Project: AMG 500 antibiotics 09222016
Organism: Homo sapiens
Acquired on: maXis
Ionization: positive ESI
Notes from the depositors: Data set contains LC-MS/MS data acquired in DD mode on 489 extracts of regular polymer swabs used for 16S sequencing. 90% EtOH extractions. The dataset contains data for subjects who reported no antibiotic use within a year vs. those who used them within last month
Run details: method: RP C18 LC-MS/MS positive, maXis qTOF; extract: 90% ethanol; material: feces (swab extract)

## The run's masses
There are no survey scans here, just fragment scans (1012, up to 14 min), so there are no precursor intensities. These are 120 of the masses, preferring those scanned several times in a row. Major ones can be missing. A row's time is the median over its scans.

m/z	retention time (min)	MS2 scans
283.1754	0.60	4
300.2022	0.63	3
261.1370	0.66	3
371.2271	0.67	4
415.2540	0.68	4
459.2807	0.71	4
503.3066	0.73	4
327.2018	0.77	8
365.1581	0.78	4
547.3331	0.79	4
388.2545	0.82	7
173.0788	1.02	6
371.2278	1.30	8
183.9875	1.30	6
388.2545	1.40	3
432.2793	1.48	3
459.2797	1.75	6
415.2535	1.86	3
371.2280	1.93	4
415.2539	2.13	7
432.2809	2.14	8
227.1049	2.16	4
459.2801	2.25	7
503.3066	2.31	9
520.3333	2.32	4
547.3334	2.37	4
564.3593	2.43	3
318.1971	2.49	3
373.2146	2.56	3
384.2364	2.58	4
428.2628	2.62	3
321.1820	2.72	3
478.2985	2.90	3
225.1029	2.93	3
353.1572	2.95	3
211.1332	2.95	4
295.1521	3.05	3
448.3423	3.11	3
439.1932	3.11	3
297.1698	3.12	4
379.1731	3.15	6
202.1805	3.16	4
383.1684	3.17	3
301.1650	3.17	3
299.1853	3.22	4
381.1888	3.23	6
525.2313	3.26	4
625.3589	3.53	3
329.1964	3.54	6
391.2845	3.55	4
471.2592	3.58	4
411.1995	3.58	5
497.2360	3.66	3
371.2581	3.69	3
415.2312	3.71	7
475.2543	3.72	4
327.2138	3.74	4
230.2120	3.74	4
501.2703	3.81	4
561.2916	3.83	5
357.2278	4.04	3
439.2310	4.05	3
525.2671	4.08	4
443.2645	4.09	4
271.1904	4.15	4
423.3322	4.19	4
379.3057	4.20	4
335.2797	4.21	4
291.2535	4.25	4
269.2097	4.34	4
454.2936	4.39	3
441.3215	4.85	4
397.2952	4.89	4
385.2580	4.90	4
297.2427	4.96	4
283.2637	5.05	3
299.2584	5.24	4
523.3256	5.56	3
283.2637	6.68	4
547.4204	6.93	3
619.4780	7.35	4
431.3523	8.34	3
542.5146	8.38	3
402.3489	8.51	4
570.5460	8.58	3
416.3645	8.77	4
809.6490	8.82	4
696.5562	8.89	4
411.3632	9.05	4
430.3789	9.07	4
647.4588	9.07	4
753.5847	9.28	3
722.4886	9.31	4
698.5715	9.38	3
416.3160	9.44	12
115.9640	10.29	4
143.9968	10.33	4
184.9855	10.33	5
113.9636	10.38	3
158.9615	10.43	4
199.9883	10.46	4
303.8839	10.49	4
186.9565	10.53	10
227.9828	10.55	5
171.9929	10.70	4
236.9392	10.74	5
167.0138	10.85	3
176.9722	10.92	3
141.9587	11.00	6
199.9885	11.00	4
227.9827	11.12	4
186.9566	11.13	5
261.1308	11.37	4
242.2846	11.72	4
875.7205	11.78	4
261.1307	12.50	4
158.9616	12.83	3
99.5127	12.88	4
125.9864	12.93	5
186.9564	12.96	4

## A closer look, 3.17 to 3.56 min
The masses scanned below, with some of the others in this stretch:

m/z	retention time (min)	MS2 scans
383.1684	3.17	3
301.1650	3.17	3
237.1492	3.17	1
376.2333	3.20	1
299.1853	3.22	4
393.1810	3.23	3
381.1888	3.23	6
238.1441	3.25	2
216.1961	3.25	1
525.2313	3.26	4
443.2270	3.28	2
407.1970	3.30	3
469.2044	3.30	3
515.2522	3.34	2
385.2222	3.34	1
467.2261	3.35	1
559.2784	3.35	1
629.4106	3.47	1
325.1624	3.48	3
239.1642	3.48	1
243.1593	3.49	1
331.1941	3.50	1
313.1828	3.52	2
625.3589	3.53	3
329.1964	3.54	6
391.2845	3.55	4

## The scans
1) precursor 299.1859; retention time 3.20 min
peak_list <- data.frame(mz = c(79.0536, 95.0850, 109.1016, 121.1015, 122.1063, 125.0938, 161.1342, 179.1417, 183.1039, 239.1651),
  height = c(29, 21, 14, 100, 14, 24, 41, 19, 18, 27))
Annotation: Likely formula C16H26O5 ([M+H]+, ion C16H27O5+).
Peak assignments:
79.0536 C6H7+
95.0850 C7H11+
109.1016 C8H13+
121.1015 C9H13+
239.1651 C14H23O3+

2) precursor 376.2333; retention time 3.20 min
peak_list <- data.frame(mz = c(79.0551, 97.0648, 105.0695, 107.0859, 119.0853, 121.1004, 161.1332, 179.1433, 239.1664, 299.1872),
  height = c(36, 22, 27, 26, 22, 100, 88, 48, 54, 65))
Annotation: The ion is C18H34NO7+.
Peak assignments:
79.0551 C6H7+
97.0648 C6H9O+
105.0695 C8H9+
107.0859 C8H11+
119.0853 C9H11+
121.1004 C9H13+
161.1332 C12H17+
179.1433 C12H19O+
239.1664 C17H21N+•
299.1872 C16H27O5+

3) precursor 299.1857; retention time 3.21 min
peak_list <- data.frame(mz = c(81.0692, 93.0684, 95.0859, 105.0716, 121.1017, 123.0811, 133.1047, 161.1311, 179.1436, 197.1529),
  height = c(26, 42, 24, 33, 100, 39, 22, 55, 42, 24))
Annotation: Likely formula C16H26O5 ([M+H]+, ion C16H27O5+).
Peak assignments:
81.0692 C6H9+
95.0859 C7H11+
121.1017 C9H13+
123.0811 C8H11O+
179.1436 C12H19O+
197.1529 C12H21O2+

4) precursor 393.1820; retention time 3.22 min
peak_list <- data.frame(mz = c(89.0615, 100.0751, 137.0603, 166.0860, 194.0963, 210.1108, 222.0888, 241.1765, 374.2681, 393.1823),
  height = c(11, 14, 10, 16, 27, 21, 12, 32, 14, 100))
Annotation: Likely formula C23H24N2O4 ([M+H]+, ion C23H25N2O4+).

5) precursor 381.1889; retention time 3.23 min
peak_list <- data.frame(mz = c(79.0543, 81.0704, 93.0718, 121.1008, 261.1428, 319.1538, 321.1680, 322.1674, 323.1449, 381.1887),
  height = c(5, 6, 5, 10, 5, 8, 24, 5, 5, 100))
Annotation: Best ion formula, uncertain: C18H30NaO7+.
Peak assignments:
79.0543 C6H7+
81.0704 C6H9+
121.1008 C9H13+
321.1680 C16H26NaO5+
323.1449 C15H24NaO6+
381.1887 C18H30NaO7+ (precursor)

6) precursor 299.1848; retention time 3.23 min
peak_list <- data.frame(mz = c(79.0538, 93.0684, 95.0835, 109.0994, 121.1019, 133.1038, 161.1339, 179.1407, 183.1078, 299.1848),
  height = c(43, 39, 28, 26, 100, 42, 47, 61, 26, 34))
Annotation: Best ion formula, uncertain: C16H27O5+. Some main peaks are unassigned, so the spectrum may be mixed.

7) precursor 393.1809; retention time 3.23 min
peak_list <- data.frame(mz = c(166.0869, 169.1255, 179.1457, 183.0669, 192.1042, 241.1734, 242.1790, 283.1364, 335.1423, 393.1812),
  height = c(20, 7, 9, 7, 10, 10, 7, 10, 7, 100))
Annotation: Best ion formula, uncertain: C23H25N2O4+. This scan alone may not settle the call.

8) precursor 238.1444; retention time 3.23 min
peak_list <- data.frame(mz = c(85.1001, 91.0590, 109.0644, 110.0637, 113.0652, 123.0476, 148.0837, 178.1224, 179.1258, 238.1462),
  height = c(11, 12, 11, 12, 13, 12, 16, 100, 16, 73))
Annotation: Precursor loses C2H4O2 to 178.1224. Tentative formulas, best first: C13H20NO3+, score 0.34.

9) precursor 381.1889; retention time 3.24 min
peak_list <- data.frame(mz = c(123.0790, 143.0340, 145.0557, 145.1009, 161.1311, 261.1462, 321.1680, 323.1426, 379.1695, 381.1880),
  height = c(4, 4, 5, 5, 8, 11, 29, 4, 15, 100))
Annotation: Likely formula C18H30O7 ([M+Na]+, ion C18H30NaO7+). This scan alone may not settle the call.
Peak assignments:
123.0790 C6H12NaO+
143.0340 C6H7O4+
145.1009 C11H13+
261.1462 C14H22NaO3+
321.1680 C16H26NaO5+
381.1880 C18H30NaO7+ (precursor)
Structure candidates for C18H30O7 [M+Na]+, most likely first:
2-[6-(2,4-diacetyloxybutyl)-3-methyloxan-2-yl]ethyl acetate, CC(=O)OCCC(CC1CCC(C)C(CCOC(C)=O)O1)OC(C)=O (14%)
not listed (86%)

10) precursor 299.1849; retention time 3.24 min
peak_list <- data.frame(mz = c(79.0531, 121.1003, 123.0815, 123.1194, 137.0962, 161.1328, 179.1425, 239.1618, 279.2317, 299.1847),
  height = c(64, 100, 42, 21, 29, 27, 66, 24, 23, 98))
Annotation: Best ion formula, uncertain: C16H27O5+.

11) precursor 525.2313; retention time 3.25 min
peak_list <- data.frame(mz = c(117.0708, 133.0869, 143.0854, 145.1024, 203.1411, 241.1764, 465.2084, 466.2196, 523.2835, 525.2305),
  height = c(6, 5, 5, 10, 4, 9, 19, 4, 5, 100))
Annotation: Best ion formula, uncertain: C24H38NaO11+.
Peak assignments:
117.0708 C9H9+
133.0869 C6H13O3+
143.0854 C11H11+
203.1411 C12H20NaO+
241.1764 C12H26NaO3+
465.2084 C22H34NaO9+
525.2305 C24H38NaO11+ (precursor)

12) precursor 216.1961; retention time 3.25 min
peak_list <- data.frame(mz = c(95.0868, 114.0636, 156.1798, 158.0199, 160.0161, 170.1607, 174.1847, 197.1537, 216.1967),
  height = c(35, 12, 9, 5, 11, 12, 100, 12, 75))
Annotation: The ion is C12H26NO2+.
Peak assignments:
174.1847 C10H24NO+
216.1967 C12H26NO2+ (precursor)
Structure candidates for C12H25NO2 [M+H]+, most likely first:
8-(dimethylamino)octyl acetate, CC(=O)OCCCCCCCCN(C)C (15%)
4-(hexylamino)butyl acetate, CCCCCCNCCCCOC(C)=O (10%)
not listed (75%)

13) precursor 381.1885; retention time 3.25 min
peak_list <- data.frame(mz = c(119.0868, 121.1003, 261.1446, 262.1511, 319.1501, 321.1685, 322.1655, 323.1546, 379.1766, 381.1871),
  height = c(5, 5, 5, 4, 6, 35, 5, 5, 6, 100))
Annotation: Likely formula C18H30O7 ([M+Na]+, ion C18H30NaO7+). Likely class: Carboxylic acids and derivatives.
Peak assignments:
121.1003 C9H13+
261.1446 C14H22NaO3+
319.1501 C16H24NaO5+
321.1685 C16H26NaO5+
381.1871 C18H30NaO7+ (precursor)
Structure candidates for C18H30O7 [M+Na]+, most likely first:
2-[6-(2,4-diacetyloxybutyl)-3-methyloxan-2-yl]ethyl acetate, CC(=O)OCCC(CC1CCC(C)C(CCOC(C)=O)O1)OC(C)=O (18%)
not listed (82%)

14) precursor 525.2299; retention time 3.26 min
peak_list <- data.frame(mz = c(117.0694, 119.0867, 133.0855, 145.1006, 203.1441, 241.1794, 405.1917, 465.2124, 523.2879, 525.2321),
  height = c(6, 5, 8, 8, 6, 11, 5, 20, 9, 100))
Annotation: Likely formula C24H38O11 ([M+Na]+, ion C24H38NaO11+).
Peak assignments:
117.0694 C9H9+
119.0867 C9H11+
133.0855 C6H13O3+
145.1006 C11H13+
203.1441 C14H19O+
241.1794 C14H25O3+
405.1917 C22H29O7+
525.2321 C24H38NaO11+ (precursor)

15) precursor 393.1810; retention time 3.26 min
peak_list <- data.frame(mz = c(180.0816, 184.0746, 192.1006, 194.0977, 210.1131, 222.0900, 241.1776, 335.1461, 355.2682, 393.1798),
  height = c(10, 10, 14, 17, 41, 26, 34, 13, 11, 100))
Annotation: Likely formula C23H24N2O4 ([M+H]+, ion C23H25N2O4+).

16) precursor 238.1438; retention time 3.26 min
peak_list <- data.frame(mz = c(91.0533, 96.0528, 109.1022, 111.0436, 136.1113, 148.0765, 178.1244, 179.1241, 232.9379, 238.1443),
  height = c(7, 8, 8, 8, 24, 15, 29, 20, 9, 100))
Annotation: Likely formula C13H19NO3 ([M+H]+, ion C13H20NO3+).

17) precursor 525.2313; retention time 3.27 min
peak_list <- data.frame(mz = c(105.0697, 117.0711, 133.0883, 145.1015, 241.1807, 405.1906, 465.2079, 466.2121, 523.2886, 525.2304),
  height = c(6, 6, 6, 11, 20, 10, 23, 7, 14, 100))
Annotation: Likely formula C24H38O11 ([M+Na]+, ion C24H38NaO11+).
Peak assignments:
105.0697 C8H9+
145.1015 C11H13+
241.1807 C14H25O3+
465.2079 C22H34NaO9+
525.2304 C24H38NaO11+ (precursor)

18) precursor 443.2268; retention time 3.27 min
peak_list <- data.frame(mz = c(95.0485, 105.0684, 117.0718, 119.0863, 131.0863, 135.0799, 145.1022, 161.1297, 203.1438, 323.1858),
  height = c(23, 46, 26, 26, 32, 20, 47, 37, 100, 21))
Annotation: Best ion formula, uncertain: C22H35O9+.
Peak assignments:
95.0485 C6H7O+
119.0863 C9H11+
131.0863 C10H11+
135.0799 C9H11O+
145.1022 C11H13+
203.1438 C14H19O+
323.1858 C18H27O5+

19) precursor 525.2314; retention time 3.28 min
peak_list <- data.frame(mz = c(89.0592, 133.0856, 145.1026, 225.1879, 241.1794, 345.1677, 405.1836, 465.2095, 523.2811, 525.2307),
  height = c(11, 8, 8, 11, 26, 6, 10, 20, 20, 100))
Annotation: Best ion formula, uncertain: C24H38NaO11+.
Peak assignments:
89.0592 C4H9O2+
133.0856 C6H13O3+
241.1794 C14H25O3+
345.1677 C18H26NaO5+
465.2095 C22H34NaO9+
525.2307 C24H38NaO11+ (precursor)

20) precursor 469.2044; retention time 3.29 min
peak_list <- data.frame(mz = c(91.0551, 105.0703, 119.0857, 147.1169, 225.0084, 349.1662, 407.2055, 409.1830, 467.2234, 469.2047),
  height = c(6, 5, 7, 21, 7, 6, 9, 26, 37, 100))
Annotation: Likely formula C21H34O10 ([M+Na]+, ion C21H34NaO10+). This scan alone may not settle the call.
Peak assignments:
91.0551 C7H7+
105.0703 C8H9+
119.0857 C9H11+
147.1169 C11H15+
349.1662 C19H25O6+
407.2055 C20H32NaO7+
409.1830 C19H30NaO8+
469.2047 C21H34NaO10+ (precursor)

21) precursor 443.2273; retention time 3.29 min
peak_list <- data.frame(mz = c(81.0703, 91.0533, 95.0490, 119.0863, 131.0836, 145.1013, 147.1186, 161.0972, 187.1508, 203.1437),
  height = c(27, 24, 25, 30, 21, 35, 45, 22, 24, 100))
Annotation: Best ion formula, uncertain: C22H35O9+.
Peak assignments:
81.0703 C6H9+
91.0533 C7H7+
95.0490 C6H7O+
119.0863 C9H11+
145.1013 C11H13+
161.0972 C11H13O+
203.1437 C14H19O+

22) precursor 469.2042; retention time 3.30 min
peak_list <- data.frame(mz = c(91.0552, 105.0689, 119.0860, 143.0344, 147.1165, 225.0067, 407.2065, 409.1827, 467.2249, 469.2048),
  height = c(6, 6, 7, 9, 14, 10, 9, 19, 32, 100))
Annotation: Likely formula C21H34O10 ([M+Na]+, ion C21H34NaO10+). This scan alone may not settle the call.
Peak assignments:
91.0552 C7H7+
119.0860 C9H11+
143.0344 C6H7O4+
147.1165 C11H15+
407.2065 C20H32NaO7+
409.1827 C19H30NaO8+
469.2048 C21H34NaO10+ (precursor)

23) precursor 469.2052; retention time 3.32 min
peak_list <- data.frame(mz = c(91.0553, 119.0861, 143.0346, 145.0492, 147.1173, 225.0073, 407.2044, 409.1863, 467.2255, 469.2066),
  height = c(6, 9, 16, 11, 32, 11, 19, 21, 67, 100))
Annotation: Likely formula C21H34O10 ([M+Na]+, ion C21H34NaO10+). This scan alone may not settle the call.
Peak assignments:
91.0553 C7H7+
119.0861 C9H11+
143.0346 C6H7O4+
145.0492 C6H9O4+
147.1173 C11H15+
407.2044 C20H32NaO7+
409.1863 C21H29O8+
469.2066 C21H34NaO10+ (precursor)

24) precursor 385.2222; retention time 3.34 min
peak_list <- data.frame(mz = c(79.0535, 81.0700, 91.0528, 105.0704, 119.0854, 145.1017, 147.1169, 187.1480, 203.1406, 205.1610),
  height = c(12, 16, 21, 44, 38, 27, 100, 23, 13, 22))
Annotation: Likely formula C20H32O7 ([M+H]+, ion C20H33O7+). This scan alone may not settle the call.
Peak assignments:
79.0535 C6H7+
81.0700 C6H9+
105.0704 C8H9+
119.0854 C9H11+
145.1017 C11H13+
147.1169 C11H15+
187.1480 C14H19+

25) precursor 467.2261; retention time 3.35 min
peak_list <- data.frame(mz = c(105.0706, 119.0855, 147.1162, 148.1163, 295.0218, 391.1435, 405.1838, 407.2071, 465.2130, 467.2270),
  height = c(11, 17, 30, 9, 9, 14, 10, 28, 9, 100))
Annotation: Best ion formula, uncertain: C22H36NaO9+. This scan alone may not settle the call.

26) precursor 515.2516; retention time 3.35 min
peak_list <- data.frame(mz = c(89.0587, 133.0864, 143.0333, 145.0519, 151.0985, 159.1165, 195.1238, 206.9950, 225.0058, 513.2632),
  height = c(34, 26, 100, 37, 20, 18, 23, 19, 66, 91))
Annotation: Likely formula C22H42O11S ([M+H]+, ion C22H43O11S+). Likely class: Fatty Acyls.
Peak assignments:
89.0587 C4H9O2+
133.0864 C6H13O3+
143.0333 C6H7O4+
159.1165 C12H15+
195.1238 C8H19O5+
206.9950 C6H7O6S+
225.0058 C6H9O7S+
Structure candidates for C22H42O11S [M+H]+, most likely first:
CCCCCCCCCCOCCOCCOCCOCCOC(=O)CC(C(=O)O)S(=O)(=O)O (in silico) (11%)
CCCCCCCCCCOCCOCCOCCOCCOC(=O)C(CC(=O)O)S(=O)(=O)O (in silico) (5%)
not listed (84%)

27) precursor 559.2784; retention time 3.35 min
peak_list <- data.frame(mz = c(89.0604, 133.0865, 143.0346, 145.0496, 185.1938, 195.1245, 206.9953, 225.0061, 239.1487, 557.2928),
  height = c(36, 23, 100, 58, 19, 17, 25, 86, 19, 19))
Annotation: Fragments with one fitting formula: 133.0865 C6H13O3+, 89.0604 C4H9O2+. Commonly read as 133.0865 (polyethylene glycol unit), 89.0604 (polyethylene glycol unit), though other structures fit.

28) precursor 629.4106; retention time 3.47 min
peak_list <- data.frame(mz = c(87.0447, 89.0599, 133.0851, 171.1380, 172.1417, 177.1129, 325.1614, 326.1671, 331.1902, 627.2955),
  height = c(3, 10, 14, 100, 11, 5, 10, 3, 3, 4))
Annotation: [M+H]+ of C30H60O13; best candidate, uncertain: CCCCCCCC(=O)OCCOCCOCCOCCOCCOCCOCCOCCOCCOCCOCCO. Likely class: Fatty Acyls.
Peak assignments:
89.0599 C4H9O2+
133.0851 C6H13O3+
171.1380 C10H19O2+
177.1129 C8H17O4+
Structure candidates for C30H60O13 [M+H]+, most likely first:
CCCCCCCC(=O)OCCOCCOCCOCCOCCOCCOCCOCCOCCOCCOCCO (66%)
CCCCC(CC)C(=O)OCCOCCOCCOCCOCCOCCOCCOCCOCCOCCOCCO (7%)
not listed (27%)

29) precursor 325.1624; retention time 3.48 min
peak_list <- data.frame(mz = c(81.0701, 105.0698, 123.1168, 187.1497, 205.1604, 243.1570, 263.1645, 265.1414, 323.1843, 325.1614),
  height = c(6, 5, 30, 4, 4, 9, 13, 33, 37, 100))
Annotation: Likely formula C15H26O6 ([M+Na]+, ion C15H26NaO6+).
Peak assignments:
81.0701 C6H9+
105.0698 C8H9+
123.1168 C9H15+
243.1570 C11H24NaO4+
265.1414 C13H22NaO4+
325.1614 C15H26NaO6+ (precursor)
Structure candidates for C15H26O6 [M+Na]+, most likely first:
2,2-bis(acetyloxymethyl)heptyl acetate, CCCCCC(COC(C)=O)(COC(C)=O)COC(C)=O (8%)
(3,6-diacetyloxy-2,4-dimethylheptyl) acetate, CC(=O)OCC(C)C(OC(C)=O)C(C)CC(C)OC(C)=O (8%)
not listed (84%)

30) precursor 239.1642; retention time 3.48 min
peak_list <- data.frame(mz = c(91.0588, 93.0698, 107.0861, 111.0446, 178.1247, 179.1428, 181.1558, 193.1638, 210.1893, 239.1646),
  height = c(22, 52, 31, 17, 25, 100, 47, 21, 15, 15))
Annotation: The ion is C14H23O3+.
Peak assignments:
93.0698 C7H9+
107.0861 C8H11+
111.0446 C6H7O2+
179.1428 C12H19O+
239.1646 C14H23O3+ (precursor)
Structure candidates for C14H22O3 [M+H]+, most likely first:
5-(6-oxo-2-bicyclo[3.2.0]heptanyl)pentyl acetate, CC(=O)OCCCCCC1CCC2C(=O)CC12 (6%)
[(1S,3R)-3-but-3-enoyl-3,4,4-trimethylcyclopentyl] acetate, C=CCC(=O)C1(C)CC(OC(C)=O)CC1(C)C (6%)
(4,4,6,7-tetramethyl-2-oxo-7-bicyclo[4.2.0]octanyl) acetate, CC(=O)OC1(C)CC2C(=O)CC(C)(C)CC21C (5%)
CC(=O)OC1CC2(C)CCCC(C)C2=CC1O (in silico) (4%)
not listed (79%)

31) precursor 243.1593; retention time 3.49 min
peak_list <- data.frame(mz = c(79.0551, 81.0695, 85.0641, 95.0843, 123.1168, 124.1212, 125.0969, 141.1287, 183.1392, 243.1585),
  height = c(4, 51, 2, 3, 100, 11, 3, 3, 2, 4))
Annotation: Likely formula C13H22O4 ([M+H]+, ion C13H23O4+).
Peak assignments:
81.0695 C6H9+
123.1168 C9H15+
243.1585 C13H23O4+ (precursor)

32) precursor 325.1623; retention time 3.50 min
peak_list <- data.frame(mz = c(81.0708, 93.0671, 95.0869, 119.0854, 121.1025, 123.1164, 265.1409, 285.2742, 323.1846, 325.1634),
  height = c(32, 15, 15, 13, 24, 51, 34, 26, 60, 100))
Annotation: Best ion formula, uncertain: C15H26NaO6+.

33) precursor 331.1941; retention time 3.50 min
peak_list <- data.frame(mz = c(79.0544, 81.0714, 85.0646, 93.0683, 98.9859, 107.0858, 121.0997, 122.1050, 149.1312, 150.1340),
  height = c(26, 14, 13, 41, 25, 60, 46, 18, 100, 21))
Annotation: Fragments with one fitting formula: 107.0858 C8H11+, 79.0544 C6H7+.

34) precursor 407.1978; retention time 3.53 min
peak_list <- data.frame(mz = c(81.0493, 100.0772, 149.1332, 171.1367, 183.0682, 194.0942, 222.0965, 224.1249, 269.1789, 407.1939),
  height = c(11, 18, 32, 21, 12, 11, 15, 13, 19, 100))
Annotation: Fragments with one fitting formula: 149.1332 C11H17+.

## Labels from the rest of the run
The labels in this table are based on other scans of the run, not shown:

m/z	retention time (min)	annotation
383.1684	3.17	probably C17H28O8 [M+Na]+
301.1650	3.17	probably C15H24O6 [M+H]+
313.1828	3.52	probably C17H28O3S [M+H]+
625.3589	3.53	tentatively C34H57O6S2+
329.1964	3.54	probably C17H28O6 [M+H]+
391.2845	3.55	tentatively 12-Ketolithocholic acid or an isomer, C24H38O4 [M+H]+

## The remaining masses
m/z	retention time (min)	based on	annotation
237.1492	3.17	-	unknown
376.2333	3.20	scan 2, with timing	probably [M+NH4]+ of the molecule that gives 381.1888 (C18H30O7)
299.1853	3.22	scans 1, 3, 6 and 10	probably C16H26O5 [M+H]+
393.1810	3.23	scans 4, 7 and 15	probably C23H24N2O4 [M+H]+
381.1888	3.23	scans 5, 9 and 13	probably C18H30O7 [M+Na]+
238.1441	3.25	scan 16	probably C13H19NO3 [M+H]+
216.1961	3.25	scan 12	C12H26NO2+
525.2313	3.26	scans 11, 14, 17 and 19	probably C24H38O11 [M+Na]+
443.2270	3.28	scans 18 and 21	tentatively C22H35O9+
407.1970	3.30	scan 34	unknown
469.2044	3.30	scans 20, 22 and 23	probably C21H34O10 [M+Na]+
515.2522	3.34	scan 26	probably C22H42O11S [M+H]+
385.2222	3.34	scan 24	probably C20H32O7 [M+H]+
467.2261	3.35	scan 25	tentatively C22H36NaO9+
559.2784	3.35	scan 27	unknown
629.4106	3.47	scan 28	tentatively CCCCCCCC(=O)OCCOCCOCCOCCOCCOCCOCCOCCOCCOCCOCCO, C30H60O13 [M+H]+, usually a lab contaminant
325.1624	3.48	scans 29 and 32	probably C15H26O6 [M+Na]+
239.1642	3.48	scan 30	C14H23O3+
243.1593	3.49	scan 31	probably C13H22O4 [M+H]+
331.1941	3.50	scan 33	unknown

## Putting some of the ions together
- At 3.23 min, 2 masses probably come from one molecule, C18H30O7: 381.1888 [M+Na]+ and 376.2333 [M+NH4]+.